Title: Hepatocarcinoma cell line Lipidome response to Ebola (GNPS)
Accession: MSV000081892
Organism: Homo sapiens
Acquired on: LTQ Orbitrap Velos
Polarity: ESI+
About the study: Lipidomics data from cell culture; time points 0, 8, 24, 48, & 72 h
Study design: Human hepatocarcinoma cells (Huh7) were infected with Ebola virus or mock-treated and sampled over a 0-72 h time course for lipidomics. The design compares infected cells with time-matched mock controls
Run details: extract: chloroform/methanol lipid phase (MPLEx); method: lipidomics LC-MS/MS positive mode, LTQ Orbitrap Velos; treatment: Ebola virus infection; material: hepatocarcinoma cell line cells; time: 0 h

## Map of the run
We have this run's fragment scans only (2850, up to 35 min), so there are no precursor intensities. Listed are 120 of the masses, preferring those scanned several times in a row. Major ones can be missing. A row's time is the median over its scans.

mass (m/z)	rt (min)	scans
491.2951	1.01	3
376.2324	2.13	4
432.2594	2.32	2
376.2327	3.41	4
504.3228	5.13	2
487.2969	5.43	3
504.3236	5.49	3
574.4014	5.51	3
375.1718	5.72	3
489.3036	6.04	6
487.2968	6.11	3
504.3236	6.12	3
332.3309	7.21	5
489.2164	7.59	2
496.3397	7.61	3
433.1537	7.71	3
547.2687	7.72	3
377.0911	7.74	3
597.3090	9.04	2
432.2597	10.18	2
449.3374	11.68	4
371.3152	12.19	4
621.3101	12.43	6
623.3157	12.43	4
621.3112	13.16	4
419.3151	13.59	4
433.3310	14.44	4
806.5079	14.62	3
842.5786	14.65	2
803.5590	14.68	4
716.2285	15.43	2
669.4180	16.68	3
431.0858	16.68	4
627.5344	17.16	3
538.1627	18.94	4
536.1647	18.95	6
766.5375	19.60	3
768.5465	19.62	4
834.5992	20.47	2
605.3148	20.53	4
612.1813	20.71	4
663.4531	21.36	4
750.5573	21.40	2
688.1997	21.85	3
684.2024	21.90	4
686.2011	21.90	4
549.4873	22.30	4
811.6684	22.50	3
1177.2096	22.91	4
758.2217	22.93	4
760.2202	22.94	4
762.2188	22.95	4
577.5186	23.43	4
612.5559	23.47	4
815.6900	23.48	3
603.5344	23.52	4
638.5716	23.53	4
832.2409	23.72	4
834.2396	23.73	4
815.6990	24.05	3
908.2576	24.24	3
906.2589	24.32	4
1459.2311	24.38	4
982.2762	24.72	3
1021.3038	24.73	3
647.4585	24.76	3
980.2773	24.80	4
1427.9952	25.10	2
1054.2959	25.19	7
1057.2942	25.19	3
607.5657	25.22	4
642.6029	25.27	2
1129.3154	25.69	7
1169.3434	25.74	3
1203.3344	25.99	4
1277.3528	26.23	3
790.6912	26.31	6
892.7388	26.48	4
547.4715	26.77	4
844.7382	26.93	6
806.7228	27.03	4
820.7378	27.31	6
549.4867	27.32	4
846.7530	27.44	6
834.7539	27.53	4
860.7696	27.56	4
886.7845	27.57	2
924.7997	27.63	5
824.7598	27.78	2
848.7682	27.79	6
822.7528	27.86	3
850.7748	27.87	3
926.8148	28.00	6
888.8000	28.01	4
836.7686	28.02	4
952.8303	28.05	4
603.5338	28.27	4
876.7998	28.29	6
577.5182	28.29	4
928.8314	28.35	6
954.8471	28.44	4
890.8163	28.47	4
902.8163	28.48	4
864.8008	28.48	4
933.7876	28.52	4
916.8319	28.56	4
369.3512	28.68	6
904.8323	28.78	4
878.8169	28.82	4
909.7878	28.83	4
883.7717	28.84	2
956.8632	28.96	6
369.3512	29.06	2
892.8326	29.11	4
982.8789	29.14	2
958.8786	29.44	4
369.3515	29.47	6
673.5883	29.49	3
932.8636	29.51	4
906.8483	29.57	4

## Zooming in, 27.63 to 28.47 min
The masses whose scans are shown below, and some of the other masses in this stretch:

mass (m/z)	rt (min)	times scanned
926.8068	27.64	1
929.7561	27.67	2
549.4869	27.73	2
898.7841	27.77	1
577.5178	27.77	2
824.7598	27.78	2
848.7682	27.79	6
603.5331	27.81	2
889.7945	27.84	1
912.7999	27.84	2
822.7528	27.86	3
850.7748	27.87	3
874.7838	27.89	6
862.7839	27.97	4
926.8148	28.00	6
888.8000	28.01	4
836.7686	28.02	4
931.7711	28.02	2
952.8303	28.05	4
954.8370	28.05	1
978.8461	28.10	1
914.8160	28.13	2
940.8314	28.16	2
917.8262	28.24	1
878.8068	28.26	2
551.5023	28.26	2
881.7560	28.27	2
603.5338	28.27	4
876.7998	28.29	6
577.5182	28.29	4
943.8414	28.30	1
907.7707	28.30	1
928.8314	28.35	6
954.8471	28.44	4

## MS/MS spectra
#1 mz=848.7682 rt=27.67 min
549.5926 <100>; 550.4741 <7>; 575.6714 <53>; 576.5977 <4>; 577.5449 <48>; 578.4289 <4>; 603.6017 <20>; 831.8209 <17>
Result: Best ion formula, uncertain: C53H102NO6+. This scan alone may not settle the call.

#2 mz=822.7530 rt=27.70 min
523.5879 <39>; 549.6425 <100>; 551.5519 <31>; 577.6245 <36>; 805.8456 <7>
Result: Best ion formula, uncertain: C51H100NO6+. This scan alone may not settle the call.

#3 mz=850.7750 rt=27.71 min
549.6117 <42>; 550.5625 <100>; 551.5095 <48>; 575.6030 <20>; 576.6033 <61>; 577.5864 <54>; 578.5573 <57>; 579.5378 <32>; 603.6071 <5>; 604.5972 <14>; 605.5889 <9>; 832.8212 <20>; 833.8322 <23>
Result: Best ion formula, uncertain: C53H102NO6+. The selected precursor is its M+2 isotope peak.

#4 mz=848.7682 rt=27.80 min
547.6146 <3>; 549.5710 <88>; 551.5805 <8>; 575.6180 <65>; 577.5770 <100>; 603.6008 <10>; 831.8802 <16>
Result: Best ion formula, uncertain: C53H102NO6+.

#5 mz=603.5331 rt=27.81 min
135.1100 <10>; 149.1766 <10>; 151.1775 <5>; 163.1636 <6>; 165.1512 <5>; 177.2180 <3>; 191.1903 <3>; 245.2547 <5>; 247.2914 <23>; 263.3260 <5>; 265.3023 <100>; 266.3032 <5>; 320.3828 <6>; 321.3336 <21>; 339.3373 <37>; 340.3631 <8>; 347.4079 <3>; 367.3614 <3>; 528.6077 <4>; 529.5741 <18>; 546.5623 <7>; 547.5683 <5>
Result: Best ion formula, uncertain: C39H71O4+. This scan alone may not settle the call. Some main peaks are unassigned, so the spectrum may be mixed.

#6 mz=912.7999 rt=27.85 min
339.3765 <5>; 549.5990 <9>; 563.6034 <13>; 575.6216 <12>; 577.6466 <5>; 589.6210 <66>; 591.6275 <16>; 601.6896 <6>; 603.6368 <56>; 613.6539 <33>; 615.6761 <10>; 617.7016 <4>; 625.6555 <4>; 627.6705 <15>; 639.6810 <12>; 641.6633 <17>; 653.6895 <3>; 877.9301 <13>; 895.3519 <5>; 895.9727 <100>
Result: Best ion formula, uncertain: C58H106NO6+.

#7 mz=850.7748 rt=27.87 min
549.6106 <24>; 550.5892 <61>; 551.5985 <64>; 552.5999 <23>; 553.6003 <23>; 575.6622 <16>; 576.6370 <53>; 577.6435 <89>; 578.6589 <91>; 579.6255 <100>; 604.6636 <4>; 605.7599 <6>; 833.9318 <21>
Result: Best ion formula, uncertain: C53H102NO6+. The selected precursor is its M+2 isotope peak.

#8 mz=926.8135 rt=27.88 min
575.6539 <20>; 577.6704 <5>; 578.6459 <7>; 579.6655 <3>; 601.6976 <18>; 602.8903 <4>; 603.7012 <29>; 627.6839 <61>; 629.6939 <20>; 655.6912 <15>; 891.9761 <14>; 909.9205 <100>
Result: Best ion formula, uncertain: C59H108NO6+. This scan alone may not settle the call.

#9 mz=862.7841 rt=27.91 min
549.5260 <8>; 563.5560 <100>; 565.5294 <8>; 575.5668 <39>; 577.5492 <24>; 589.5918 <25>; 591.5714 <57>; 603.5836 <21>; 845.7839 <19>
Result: Best ion formula, uncertain: C54H104NO6+. This scan alone may not settle the call.

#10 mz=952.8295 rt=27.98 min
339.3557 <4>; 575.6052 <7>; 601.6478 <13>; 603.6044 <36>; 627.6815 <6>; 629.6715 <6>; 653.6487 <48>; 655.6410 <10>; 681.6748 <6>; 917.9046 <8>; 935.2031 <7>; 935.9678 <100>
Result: Best ion formula, uncertain: C61H110NO6+. This scan alone may not settle the call. Some main peaks are unassigned, so the spectrum may be mixed.

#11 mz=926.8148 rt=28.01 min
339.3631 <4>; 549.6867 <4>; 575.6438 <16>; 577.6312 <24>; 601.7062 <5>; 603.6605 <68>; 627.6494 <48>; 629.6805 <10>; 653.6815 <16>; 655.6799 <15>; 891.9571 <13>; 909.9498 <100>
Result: Best ion formula, uncertain: C59H108NO6+.

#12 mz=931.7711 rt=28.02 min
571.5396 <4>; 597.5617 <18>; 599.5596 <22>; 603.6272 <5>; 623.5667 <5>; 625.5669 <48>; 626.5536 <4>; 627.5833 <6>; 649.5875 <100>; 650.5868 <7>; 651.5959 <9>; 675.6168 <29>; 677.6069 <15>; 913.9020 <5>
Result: Best ion formula, uncertain: C59H104NaO6+. This scan alone may not settle the call.

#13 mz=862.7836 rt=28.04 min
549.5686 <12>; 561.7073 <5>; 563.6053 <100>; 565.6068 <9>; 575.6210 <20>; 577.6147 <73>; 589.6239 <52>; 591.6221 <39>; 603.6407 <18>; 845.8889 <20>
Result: Best ion formula, uncertain: C54H104NO6+. This scan alone may not settle the call.

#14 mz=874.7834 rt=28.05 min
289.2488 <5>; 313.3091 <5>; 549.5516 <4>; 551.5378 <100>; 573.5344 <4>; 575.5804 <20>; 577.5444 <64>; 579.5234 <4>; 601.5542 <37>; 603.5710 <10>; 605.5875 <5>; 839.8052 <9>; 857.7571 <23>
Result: Best ion formula, uncertain: C55H104NO6+.

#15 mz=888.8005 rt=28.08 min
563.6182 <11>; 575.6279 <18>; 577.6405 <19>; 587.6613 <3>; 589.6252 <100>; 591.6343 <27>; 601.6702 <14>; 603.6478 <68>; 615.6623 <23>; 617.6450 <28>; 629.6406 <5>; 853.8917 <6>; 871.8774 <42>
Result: Best ion formula, uncertain: C56H106NO6+.

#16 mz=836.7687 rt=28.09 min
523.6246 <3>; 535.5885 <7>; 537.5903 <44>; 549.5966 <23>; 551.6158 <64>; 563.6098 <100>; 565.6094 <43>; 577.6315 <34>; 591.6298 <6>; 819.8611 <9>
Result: Best ion formula, uncertain: C52H102NO6+. This scan alone may not settle the call.

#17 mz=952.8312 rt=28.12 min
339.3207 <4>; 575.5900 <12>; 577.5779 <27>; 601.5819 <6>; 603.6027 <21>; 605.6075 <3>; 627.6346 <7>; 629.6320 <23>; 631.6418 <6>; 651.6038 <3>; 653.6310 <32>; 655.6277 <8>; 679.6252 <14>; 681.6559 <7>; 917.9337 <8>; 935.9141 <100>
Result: Best ion formula, uncertain: C61H110NO6+.

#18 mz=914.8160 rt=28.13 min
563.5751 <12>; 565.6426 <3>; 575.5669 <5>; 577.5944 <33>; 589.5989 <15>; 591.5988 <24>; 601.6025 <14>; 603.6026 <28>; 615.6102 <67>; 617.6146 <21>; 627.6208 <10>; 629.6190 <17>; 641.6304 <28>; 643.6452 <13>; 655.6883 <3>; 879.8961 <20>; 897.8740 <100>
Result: Best ion formula, uncertain: C58H108NO6+. This scan alone may not settle the call.

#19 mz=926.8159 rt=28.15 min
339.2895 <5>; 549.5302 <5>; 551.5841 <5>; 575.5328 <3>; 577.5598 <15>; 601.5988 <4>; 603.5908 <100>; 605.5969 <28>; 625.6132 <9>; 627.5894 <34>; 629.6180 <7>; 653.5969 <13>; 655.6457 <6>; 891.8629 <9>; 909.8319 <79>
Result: Best ion formula, uncertain: C59H108NO6+.

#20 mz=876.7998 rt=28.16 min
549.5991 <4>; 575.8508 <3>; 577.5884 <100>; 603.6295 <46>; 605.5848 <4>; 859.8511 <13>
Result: Best ion formula, uncertain: C55H106NO6+. This scan alone may not settle the call.

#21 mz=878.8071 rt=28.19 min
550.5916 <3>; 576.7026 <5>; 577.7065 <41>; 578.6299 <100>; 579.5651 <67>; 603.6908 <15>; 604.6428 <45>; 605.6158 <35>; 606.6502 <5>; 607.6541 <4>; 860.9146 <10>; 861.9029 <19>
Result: Ion formula C55H106NO6+; adduct and structure open. The selected precursor is its M+2 isotope peak.

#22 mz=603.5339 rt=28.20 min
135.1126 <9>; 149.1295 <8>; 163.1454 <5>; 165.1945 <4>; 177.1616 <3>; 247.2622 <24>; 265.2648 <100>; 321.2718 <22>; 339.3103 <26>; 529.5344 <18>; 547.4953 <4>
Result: Best ion formula, uncertain: C39H71O4+. This scan alone may not settle the call. Some main peaks are unassigned, so the spectrum may be mixed.

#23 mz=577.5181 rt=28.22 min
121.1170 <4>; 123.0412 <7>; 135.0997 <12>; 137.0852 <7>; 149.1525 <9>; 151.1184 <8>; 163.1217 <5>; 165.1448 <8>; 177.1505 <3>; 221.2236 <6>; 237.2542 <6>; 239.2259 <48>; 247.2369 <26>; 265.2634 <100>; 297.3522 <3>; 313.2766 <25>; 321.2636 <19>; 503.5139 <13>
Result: Ion formula C37H69O4+; adduct and structure open. This scan alone may not settle the call. Some main peaks are unassigned, so the spectrum may be mixed.

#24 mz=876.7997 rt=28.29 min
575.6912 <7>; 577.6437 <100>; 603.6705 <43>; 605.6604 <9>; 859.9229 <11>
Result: Ion formula C55H106NO6+; adduct and structure open. This scan alone may not settle the call.

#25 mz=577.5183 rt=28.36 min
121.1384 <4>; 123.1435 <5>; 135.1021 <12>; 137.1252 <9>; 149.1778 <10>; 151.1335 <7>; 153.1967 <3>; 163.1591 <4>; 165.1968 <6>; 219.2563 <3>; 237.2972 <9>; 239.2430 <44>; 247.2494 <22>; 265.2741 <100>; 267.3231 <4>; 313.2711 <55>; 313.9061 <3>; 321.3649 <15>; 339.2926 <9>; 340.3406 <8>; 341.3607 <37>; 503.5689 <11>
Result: Best ion formula, uncertain: C37H69O4+.

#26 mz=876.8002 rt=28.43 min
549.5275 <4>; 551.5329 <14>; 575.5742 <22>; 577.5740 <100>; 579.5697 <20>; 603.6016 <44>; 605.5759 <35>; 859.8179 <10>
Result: Best ion formula, uncertain: C55H106NO6+.

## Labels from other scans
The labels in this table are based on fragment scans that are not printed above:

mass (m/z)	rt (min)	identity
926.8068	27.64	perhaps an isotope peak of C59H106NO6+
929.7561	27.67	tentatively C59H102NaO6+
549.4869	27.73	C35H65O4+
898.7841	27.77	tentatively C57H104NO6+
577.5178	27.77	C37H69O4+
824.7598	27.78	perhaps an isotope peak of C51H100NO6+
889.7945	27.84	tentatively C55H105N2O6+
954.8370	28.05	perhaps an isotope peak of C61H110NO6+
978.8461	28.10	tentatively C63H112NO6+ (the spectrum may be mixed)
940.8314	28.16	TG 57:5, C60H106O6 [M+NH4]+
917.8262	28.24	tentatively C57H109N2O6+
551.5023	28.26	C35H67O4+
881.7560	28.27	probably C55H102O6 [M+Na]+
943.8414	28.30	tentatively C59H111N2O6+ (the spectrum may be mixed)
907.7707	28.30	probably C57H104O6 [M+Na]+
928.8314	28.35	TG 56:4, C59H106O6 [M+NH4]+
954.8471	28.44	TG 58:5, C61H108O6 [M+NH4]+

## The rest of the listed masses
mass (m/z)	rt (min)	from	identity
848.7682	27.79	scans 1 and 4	tentatively C53H102NO6+
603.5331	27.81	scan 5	tentatively C39H71O4+ (the spectrum may be mixed)
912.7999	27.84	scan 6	tentatively C58H106NO6+
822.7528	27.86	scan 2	tentatively C51H100NO6+
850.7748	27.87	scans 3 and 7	perhaps an isotope peak of C53H102NO6+
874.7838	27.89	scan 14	tentatively C55H104NO6+
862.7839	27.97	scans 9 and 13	tentatively C54H104NO6+
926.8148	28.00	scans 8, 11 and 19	tentatively C59H108NO6+
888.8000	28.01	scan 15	tentatively C56H106NO6+
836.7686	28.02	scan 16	tentatively C52H102NO6+
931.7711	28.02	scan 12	tentatively C59H104NaO6+
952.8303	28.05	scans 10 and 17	tentatively C61H110NO6+ (the spectrum may be mixed)
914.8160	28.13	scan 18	tentatively C58H108NO6+
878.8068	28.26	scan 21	perhaps an isotope peak of C55H106NO6+
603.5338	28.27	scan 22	tentatively C39H71O4+ (the spectrum may be mixed)
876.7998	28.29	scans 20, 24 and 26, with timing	probably [M+NH4]+ of the molecule that gives 881.7560 (C55H102O6)
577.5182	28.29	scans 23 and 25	probably C37H69O4+ (the spectrum may be mixed)

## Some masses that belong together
- At 28.27 min, 2 masses probably come from one molecule, C55H102O6: 881.7560 [M+Na]+ and 876.7998 [M+NH4]+.